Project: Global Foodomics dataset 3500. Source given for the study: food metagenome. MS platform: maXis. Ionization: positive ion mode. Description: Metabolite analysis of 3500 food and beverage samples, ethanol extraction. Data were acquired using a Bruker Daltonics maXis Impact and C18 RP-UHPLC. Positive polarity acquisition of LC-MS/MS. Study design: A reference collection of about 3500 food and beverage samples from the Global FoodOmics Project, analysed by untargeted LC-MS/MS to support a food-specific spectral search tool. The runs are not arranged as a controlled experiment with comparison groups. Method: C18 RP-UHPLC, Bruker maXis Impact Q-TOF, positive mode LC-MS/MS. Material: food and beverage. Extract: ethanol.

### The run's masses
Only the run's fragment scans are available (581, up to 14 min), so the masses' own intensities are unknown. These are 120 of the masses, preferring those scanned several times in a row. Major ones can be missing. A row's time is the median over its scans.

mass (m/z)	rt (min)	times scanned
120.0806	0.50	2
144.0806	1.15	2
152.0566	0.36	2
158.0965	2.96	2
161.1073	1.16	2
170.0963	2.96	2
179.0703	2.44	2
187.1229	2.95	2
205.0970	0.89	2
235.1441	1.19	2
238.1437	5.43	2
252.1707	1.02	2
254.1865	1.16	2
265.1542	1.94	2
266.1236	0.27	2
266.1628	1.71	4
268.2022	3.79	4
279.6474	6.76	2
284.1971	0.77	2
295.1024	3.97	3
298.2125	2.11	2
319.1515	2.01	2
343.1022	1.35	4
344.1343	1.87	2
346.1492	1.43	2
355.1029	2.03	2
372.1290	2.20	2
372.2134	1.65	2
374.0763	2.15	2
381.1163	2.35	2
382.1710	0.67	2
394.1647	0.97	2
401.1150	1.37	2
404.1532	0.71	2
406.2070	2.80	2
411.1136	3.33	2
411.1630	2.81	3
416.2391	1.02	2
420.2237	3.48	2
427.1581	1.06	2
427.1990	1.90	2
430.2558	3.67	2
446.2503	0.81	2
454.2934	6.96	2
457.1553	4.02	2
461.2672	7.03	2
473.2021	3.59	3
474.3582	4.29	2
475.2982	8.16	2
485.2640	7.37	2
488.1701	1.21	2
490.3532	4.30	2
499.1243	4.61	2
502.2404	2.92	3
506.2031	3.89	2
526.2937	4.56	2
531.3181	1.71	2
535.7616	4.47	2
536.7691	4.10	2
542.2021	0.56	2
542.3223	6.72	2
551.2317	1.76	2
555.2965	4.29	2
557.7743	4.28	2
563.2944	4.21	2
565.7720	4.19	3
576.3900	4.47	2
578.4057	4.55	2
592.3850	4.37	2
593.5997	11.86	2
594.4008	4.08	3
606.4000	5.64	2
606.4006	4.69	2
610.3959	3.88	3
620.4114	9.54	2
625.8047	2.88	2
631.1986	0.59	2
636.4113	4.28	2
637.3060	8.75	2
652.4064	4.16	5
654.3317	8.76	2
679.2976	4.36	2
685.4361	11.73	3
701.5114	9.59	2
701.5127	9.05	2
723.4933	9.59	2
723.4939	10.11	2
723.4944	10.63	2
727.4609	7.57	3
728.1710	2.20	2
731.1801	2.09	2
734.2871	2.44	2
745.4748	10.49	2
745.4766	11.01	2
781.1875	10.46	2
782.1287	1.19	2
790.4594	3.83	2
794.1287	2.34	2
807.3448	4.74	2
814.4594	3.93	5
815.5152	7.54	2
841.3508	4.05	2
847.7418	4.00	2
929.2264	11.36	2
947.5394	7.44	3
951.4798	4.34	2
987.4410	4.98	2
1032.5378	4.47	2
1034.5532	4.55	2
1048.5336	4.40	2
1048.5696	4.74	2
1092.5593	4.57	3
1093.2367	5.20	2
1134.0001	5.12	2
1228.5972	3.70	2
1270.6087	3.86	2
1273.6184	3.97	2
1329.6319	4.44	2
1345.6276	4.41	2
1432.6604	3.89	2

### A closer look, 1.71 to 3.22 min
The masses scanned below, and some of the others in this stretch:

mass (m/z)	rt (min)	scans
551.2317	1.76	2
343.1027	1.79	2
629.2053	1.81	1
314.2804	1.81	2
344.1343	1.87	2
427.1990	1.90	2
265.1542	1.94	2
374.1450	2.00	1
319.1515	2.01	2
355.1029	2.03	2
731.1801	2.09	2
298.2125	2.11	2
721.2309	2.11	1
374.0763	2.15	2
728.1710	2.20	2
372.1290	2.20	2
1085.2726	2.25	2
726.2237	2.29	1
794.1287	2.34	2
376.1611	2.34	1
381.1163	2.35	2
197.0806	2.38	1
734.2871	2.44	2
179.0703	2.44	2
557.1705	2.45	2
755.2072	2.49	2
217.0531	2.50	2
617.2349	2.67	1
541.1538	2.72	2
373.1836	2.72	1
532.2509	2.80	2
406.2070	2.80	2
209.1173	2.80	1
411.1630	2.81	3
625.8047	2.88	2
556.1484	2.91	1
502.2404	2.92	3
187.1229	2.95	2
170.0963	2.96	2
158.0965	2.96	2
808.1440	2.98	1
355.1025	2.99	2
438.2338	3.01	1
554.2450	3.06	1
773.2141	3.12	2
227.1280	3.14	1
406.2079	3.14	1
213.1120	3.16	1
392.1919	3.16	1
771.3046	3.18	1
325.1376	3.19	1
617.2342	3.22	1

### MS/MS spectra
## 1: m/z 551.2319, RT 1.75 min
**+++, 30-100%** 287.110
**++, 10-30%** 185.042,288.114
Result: Ion formula probably C22H40NaO14+. (p = 0.70).
Peak formulas, by exact mass:
287.110: C11H20NaO7+
185.042: C6H10NaO5+

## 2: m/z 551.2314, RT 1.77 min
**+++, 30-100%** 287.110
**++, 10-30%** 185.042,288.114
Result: Ion formula probably C22H40NaO14+. (p = 0.70).
Peak formulas, by exact mass:
287.110: C11H20NaO7+
185.042: C6H10NaO5+

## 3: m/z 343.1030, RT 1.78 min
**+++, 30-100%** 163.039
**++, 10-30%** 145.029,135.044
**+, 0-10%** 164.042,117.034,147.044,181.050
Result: [M+H]+ of C15H18O9; a weak lead is Caffeic acid hexoside, O=C(C=Cc1ccc(O)c(O)c1)OC1OC(CO)C(O)C(O)C1O or something close to it. (p = 0.60). Likely class: Cinnamic acids and derivatives.
Peak formulas, by exact mass:
163.039: C9H7O3+
145.029: C9H5O2+
135.044: C8H7O2+
117.034: C8H5O+

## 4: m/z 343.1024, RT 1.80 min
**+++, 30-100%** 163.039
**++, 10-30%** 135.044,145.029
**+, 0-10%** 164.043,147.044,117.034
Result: [M+H]+ of C15H18O9; a weak lead is Caffeic acid hexoside, O=C(C=Cc1ccc(O)c(O)c1)OC1OC(CO)C(O)C(O)C1O or something close to it. (p = 0.60). Likely class: Cinnamic acids and derivatives.
Peak formulas, by exact mass:
163.039: C9H7O3+
147.044: C9H7O2+
145.029: C9H5O2+
135.044: C8H7O2+
117.034: C8H5O+

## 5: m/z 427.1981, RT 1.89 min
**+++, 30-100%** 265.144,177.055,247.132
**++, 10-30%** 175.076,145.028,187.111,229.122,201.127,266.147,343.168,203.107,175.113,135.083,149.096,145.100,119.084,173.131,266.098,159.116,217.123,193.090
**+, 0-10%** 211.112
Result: Ion formula probably C21H31O9+. This scan alone may not settle the call. (p = 0.55).
Peak formulas, by exact mass:
265.144: C15H21O4+
247.132: C15H19O3+
229.122: C15H17O2+
217.123: C14H17O2+
211.112: C15H15O+
203.107: C13H15O2+
201.127: C14H17O+
187.111: C13H15O+
177.055: C10H9O3+
175.076: C11H11O2+
159.116: C12H15+
149.096: C10H13O+
145.100: C11H13+
145.028: C9H5O2+

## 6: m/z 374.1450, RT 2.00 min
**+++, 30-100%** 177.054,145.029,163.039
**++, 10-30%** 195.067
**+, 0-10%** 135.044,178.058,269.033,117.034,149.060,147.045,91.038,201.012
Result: [M+NH4]+ of C16H20O9; a weak lead is COc1cc(C=CC(=O)O)ccc1OC1OC(CO)C(O)C(O)C1O or something close to it. (p = 0.52). Likely class: Organooxygen compounds.
Structure candidates for C16H20O9 [M+NH4]+, most likely first:
0.35 COc1cc(C=CC(=O)O)ccc1OC1OC(CO)C(O)C(O)C1O
0.12 Feruloyl Hexoside, COc1cc(C=CC(=O)OC2OC(CO)C(O)C(O)C2O)ccc1O
0.53 none of these
Peak formulas, by exact mass:
177.054: C10H9O3+
163.039: C9H7O3+
145.029: C9H5O2+
135.044: C8H7O2+

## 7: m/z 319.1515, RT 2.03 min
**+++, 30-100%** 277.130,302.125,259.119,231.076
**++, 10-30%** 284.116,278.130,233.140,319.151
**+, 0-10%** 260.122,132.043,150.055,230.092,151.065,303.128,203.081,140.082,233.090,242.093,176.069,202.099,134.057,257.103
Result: Ion formula probably C14H19N6O3+. (p = 0.77).
Peak formulas, by exact mass:
319.151: C14H19N6O3+ (precursor)
302.125: C14H16N5O3+ (NH3 lost)
277.130: C13H17N4O3+ (CH2N2 lost)
259.119: C13H15N4O2+ (CH4N2O lost)
242.093: C13H12N3O2+ (CH7N3O lost)
233.140: C12H17N4O+ (C2H2N2O2 lost)
231.076: C12H11N2O3+ (C2H8N4 lost)
230.092: C12H12N3O2+ (C2H7N3O lost)
203.081: C11H11N2O2+
150.055: C8H8NO2+
140.082: C6H10N3O+

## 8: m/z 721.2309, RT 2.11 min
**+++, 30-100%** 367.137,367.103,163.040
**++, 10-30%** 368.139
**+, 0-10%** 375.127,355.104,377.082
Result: Ion C32H42NaO17+, likely [M+Na]+ of C32H42O17; structure open. This scan alone may not settle the call. (p = 0.83).
Peak formulas, by exact mass:
377.082: C25H13O4+
367.103: C17H19O9+
163.040: C9H7O3+

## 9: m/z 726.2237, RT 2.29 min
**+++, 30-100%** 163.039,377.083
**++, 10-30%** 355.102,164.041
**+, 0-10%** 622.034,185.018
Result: [2M+NH4]+ of C16H18O9; best candidate, uncertain: Chlorogenic Acid, O=C(C=Cc1ccc(O)c(O)c1)OC1CC(O)(C(=O)O)CC(O)C1O. This ion alone may not settle the call. (p = 0.55).
Peak formulas, by exact mass:
355.102: C16H19O9+
163.039: C9H7O3+

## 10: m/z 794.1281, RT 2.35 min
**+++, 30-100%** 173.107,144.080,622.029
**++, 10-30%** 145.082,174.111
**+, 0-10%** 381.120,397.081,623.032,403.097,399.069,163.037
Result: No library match. No formula scored well. By mass alone: 173.107 C11H13N2+, 144.080 C10H10N+.

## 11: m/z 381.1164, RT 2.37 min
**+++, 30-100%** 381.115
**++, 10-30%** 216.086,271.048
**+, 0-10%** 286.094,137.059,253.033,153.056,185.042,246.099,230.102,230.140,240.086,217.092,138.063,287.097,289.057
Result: The ion is C16H22NaO9+. This ion alone may not settle the call.

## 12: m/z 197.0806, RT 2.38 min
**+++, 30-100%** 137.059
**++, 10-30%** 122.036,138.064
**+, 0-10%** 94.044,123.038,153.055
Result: [M+H]+ of C10H12O4; a weak lead is 4Hydroxy3MEthoxyPhenylPropionic acid, COc1cc(CCC(=O)O)ccc1O or something close to it. (p = 0.60). Likely class: Phenols.
Structure candidates for C10H12O4 [M+H]+, most likely first:
0.46 4Hydroxy3MEthoxyPhenylPropionic acid, COc1cc(CCC(=O)O)ccc1O
0.14 COC(=O)Cc1ccc(O)c(OC)c1
0.40 none of these
Peak formulas, by exact mass:
137.059: C8H9O2+ (C2H4O2 lost)
122.036: C7H6O2+•

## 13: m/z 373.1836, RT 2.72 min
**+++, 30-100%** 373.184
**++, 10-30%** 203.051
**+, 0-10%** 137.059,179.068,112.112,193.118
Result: The ion is C16H30NaO8+. This scan alone may not settle the call.

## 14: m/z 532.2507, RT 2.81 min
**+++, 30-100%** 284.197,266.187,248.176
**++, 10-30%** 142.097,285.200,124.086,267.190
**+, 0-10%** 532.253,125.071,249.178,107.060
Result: Ion formula probably C23H38N3O11+. (p = 0.60).
Peak formulas, by exact mass:
532.253: C23H38N3O11+ (precursor)
284.197: C14H26N3O3+
266.187: C14H24N3O2+
248.176: C14H22N3O+
142.097: C6H12N3O+
125.071: C6H9N2O+
124.086: C6H10N3+
107.060: C6H7N2+

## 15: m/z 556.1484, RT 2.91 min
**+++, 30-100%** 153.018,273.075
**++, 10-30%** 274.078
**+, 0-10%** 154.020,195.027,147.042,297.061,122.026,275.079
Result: Ion formula probably C24H30NO12S+. (p = 0.69).
Peak formulas, by exact mass:
297.061: C13H13O8+
273.075: C15H13O5+
153.018: C7H5O4+

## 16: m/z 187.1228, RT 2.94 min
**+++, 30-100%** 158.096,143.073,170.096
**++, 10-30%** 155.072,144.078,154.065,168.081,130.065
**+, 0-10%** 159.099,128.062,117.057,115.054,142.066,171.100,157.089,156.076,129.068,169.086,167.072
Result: [M+H]+ of C12H14N2; best candidate, uncertain: Tetrahydroharman, CC1NCCc2c1[nH]c1ccccc21. (p = 0.63).
Structure candidates for C12H14N2 [M+H]+, most likely first:
0.63 Tetrahydroharman, CC1NCCc2c1[nH]c1ccccc21
0.06 1-methyl-2,3,4,5-tetrahydro-1H-pyrido[4,3-b]indole, CC1NCCc2[nH]c3ccccc3c21
0.31 none of these
Peak formulas, by exact mass:
170.096: C12H12N+ (NH3 lost)
158.096: C11H12N+ (CH3N lost)
155.072: C11H9N+•
143.073: C10H9N+•
142.066: C10H8N+ (C2H7N lost)
130.065: C9H8N+ (C3H7N lost)
115.054: C9H7+ (C3H8N2 lost)

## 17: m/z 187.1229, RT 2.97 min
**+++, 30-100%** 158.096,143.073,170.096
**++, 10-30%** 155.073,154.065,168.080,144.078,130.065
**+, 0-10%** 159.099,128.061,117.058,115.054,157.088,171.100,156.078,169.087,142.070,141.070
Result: [M+H]+ of C12H14N2; best candidate, uncertain: Tetrahydroharman, CC1NCCc2c1[nH]c1ccccc21. (p = 0.63).
Structure candidates for C12H14N2 [M+H]+, most likely first:
0.63 Tetrahydroharman, CC1NCCc2c1[nH]c1ccccc21
0.06 1-methyl-2,3,4,5-tetrahydro-1H-pyrido[4,3-b]indole, CC1NCCc2[nH]c3ccccc3c21
0.31 none of these
Peak formulas, by exact mass:
170.096: C12H12N+ (NH3 lost)
158.096: C11H12N+ (CH3N lost)
155.073: C11H9N+•
143.073: C10H9N+•
130.065: C9H8N+ (C3H7N lost)
115.054: C9H7+ (C3H8N2 lost)

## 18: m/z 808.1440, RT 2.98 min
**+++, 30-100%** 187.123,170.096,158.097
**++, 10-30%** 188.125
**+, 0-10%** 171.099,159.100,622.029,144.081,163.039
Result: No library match. No formula scored well. By mass alone: 170.096 C12H12N+, 158.097 C11H12N+.

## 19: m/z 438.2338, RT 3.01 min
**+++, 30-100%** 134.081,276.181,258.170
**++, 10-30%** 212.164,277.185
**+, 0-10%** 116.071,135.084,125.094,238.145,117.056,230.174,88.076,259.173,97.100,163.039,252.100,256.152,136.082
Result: Ion formula probably C19H36NO10+. (p = 0.82). Likely class: Fatty Acyls.
Peak formulas, by exact mass:
276.181: C13H26NO5+
258.170: C13H24NO4+
230.174: C12H24NO3+
212.164: C12H22NO2+
163.039: C9H7O3+
134.081: C5H12NO3+
116.071: C5H10NO2+
97.100: C7H13+
88.076: C4H10NO+

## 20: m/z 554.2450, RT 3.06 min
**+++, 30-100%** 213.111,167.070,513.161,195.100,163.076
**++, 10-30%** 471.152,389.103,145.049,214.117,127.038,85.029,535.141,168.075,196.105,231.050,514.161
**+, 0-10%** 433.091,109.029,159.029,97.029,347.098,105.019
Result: Ion C23H40NO14+, likely [M+NH4]+ of C23H36O14; structure open. (p = 0.84).
Peak formulas, by exact mass:
347.098: C14H19O10+
231.050: C9H11O7+
213.111: C11H17O4+
195.100: C11H15O3+
167.070: C9H11O3+
163.076: C10H11O2+
159.029: C6H7O5+
145.049: C6H9O4+
127.038: C6H7O3+
109.029: C6H5O2+
97.029: C5H5O2+
85.029: C4H5O2+

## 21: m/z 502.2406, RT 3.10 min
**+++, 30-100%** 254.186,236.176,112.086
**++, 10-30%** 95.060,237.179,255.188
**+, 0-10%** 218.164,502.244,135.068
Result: Ion formula probably C22H36N3O10+. (p = 0.50).
Peak formulas, by exact mass:
502.244: C22H36N3O10+ (precursor)
254.186: C13H24N3O2+
236.176: C13H22N3O+
218.164: C13H20N3+
112.086: C5H10N3+
95.060: C5H7N2+

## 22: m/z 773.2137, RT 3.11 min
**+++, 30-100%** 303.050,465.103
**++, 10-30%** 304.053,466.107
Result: [M+H]+ of C33H40O21; a weak lead is CC1OC(OCC2OC(Oc3cc(O)c4c(=O)c(OC5OC(CO)C(O)C(O)C5O)c(-c5ccc(O)c(O)c5)oc4c3)C(O)C(O)C2O)C(O)C(O)C1O or something close to it. (p = 0.53). Likely class: Flavonoids.
Peak formulas, by exact mass:
465.103: C21H21O12+
303.050: C15H11O7+

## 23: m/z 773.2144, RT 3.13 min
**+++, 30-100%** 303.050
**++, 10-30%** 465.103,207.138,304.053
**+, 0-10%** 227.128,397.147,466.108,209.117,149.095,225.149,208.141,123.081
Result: [M+H]+ of C33H40O21; a weak lead is CC1OC(OCC2OC(Oc3cc(O)c4c(=O)c(OC5OC(CO)C(O)C(O)C5O)c(-c5ccc(O)c(O)c5)oc4c3)C(O)C(O)C2O)C(O)C(O)C1O or something close to it. (p = 0.53). Likely class: Flavonoids.
Peak formulas, by exact mass:
465.103: C21H21O12+
397.147: C19H25O9+
303.050: C15H11O7+
227.128: C12H19O4+
209.117: C12H17O3+
207.138: C13H19O2+

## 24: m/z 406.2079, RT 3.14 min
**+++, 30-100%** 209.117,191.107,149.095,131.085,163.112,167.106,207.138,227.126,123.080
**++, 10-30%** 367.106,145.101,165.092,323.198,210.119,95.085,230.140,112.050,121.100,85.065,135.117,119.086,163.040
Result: [M+NH4]+ of C18H28O9; a weak lead is 12:4+3O fatty acyl hexoside, O=C(O)CC1CCC(=O)C1CC=CCCOC1OC(CO)C(O)C(O)C1O or something close to it. (p = 0.70).
Structure candidates for C18H28O9 [M+NH4]+, most likely first:
0.11 12:4+3O fatty acyl hexoside, O=C(O)CC1CCC(=O)C1CC=CCCOC1OC(CO)C(O)C(O)C1O
0.06 CC=CC(CC1C(=O)CCC1CC(=O)O)OC1OC(CO)C(O)C(O)C1O
0.04 beta-Glucopyranosyl-11-hydroxyjasmonic acid, CC(C=CCC1C(=O)CCC1CC(=O)O)OC1OC(CO)C(O)C(O)C1O
0.03 O=C(O)CC1CCC(=O)C1CC=CCCOC1C(CO)OC(O)C(O)C1O
0.76 none of these
Peak formulas, by exact mass:
209.117: C12H17O3+
207.138: C13H19O2+
191.107: C12H15O2+
167.106: C10H15O2+
163.112: C11H15O+
149.095: C10H13O+
145.101: C11H13+
135.117: C10H15+
131.085: C10H11+
123.080: C8H11O+
121.100: C9H13+
119.086: C9H11+
95.085: C7H11+
85.065: C5H9O+

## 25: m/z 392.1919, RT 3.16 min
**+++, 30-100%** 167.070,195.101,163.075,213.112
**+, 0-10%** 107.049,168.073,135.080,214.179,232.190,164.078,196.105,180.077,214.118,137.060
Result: [M+NH4]+ of C17H26O9; a weak lead is Dihydrosyringin, COc1cc(CCCO)cc(OC)c1OC1OC(CO)C(O)C(O)C1O or something close to it. (p = 0.59). Likely class: Organooxygen compounds.
Peak formulas, by exact mass:
232.190: C12H26NO3+
213.112: C11H17O4+
195.101: C11H15O3+
167.070: C9H11O3+
163.075: C10H11O2+
135.080: C9H11O+
107.049: C7H7O+

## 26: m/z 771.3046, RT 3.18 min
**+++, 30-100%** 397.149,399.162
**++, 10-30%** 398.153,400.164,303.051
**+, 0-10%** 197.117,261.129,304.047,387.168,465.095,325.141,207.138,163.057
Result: Appears at about the same time as scan 25, and the two masses fit one molecule, C17H26O9, as [M+NH4]+ there and [2M+Na]+ here. [2M+Na]+ of C17H26O9; a weak lead is Dihydrosyringin, COc1cc(CCCO)cc(OC)c1OC1OC(CO)C(O)C(O)C1O or something close to it. (p = 0.56). Likely class: Organooxygen compounds. This ion alone may not settle the call.
Peak formulas, by exact mass:
399.162: C17H28NaO9+
397.149: C19H25O9+
197.117: C11H17O3+

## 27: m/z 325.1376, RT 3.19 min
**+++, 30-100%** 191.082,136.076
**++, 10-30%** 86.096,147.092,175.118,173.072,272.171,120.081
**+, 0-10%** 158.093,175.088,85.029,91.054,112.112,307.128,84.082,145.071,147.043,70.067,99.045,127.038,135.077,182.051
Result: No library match. No formula scored well. By mass alone: 147.092 C9H11N2+, 136.076 C8H10NO+, 120.081 C8H10N+, 112.112 C7H14N+, 91.054 C7H7+, 86.096 C5H12N+. Commonly read as 136.076 (tyrosine immonium), 86.096 (leucine or isoleucine immonium), though other structures fit.

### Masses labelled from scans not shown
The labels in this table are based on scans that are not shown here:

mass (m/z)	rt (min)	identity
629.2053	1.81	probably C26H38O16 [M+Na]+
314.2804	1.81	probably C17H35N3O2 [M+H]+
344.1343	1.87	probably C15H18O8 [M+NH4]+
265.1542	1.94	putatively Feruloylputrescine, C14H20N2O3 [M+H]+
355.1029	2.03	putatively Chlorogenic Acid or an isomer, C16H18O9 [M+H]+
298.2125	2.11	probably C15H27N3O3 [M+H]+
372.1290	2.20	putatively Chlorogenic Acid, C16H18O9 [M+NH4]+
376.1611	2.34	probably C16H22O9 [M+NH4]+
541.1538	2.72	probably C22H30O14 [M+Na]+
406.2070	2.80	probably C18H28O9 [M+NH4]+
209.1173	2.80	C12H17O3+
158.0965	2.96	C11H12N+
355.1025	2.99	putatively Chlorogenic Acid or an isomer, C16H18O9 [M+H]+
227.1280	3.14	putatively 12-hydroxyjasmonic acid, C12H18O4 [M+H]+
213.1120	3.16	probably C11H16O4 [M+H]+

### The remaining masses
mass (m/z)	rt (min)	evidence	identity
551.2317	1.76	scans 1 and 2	tentatively C22H40NaO14+
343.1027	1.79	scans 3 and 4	tentatively Caffeic acid hexoside or an isomer, C15H18O9 [M+H]+
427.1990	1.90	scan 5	tentatively C21H31O9+
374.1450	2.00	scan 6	tentatively COc1cc(C=CC(=O)O)ccc1OC1OC(CO)C(O)C(O)C1O or an isomer, C16H20O9 [M+NH4]+
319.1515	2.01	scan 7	tentatively C14H19N6O3+
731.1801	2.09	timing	probably [2M+Na]+ of the molecule that gives 355.1029 (putatively Chlorogenic Acid or an isomer)
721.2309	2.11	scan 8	probably C32H42O17 [M+Na]+
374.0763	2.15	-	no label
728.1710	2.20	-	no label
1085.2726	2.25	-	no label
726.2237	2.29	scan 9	tentatively Chlorogenic Acid, C16H18O9 [2M+NH4]+
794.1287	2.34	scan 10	no label
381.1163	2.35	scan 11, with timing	probably [M+Na]+ of the molecule that gives 376.1611 (C16H22O9)
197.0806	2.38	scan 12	tentatively 4Hydroxy3MEthoxyPhenylPropionic acid or an isomer, C10H12O4 [M+H]+
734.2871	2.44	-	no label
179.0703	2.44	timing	probably [M+H-H2O]+ of the molecule that gives 197.0806 (tentatively 4Hydroxy3MEthoxyPhenylPropionic acid or an isomer)
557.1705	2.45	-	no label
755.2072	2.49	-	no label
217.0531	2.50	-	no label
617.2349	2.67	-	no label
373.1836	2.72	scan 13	probably C16H30NaO8+
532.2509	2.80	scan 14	tentatively C23H38N3O11+
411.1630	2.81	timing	probably [M+Na]+ of the molecule that gives 406.2070 (C18H28O9)
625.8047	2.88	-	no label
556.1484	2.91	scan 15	tentatively C24H30NO12S+
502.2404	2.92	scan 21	tentatively C22H36N3O10+
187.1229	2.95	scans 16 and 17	tentatively Tetrahydroharman, C12H14N2 [M+H]+
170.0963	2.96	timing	probably [M+H-NH3]+ of the molecule that gives 187.1229 (tentatively Tetrahydroharman)
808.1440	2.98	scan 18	no label
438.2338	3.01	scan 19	tentatively C19H36NO10+
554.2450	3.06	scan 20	probably C23H36O14 [M+NH4]+
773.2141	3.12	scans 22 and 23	tentatively CC1OC(OCC2OC(Oc3cc(O)c4c(=O)c(OC5OC(CO)C(O)C(O)C5O)c(-c5ccc(O)c(O)c5)oc4c3)C(O)C(O)C2O)C(O)C(O)C1O or an isomer, C33H40O21 [M+H]+
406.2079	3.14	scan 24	tentatively 12:4+3O fatty acyl hexoside or an isomer, C18H28O9 [M+NH4]+
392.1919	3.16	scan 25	tentatively Dihydrosyringin or an isomer, C17H26O9 [M+NH4]+
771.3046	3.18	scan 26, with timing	probably [2M+Na]+ of the molecule that gives 392.1919 (tentatively Dihydrosyringin or an isomer)
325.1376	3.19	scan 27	no label
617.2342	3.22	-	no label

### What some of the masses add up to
- At 2.03 min, 2 masses probably come from one molecule, putatively Chlorogenic Acid or an isomer (C16H18O9): 355.1029 [M+H]+ and 731.1801 [2M+Na]+.
- At 2.34 min, 2 masses probably come from one molecule, C16H22O9: 376.1611 [M+NH4]+ and 381.1163 [M+Na]+.
- At 2.38 min, 2 masses probably come from one molecule, tentatively 4Hydroxy3MEthoxyPhenylPropionic acid or an isomer (C10H12O4): 197.0806 [M+H]+ and 179.0703 [M+H-H2O]+.
- At 2.80 min, 2 masses probably come from one molecule, C18H28O9: 406.2070 [M+NH4]+ and 411.1630 [M+Na]+.
- At 2.95 min, 2 masses probably come from one molecule, tentatively Tetrahydroharman (C12H14N2): 187.1229 [M+H]+ and 170.0963 [M+H-NH3]+.
- At 3.16 min, 2 masses probably come from one molecule, tentatively Dihydrosyringin or an isomer (C17H26O9): 392.1919 [M+NH4]+ and 771.3046 [2M+Na]+.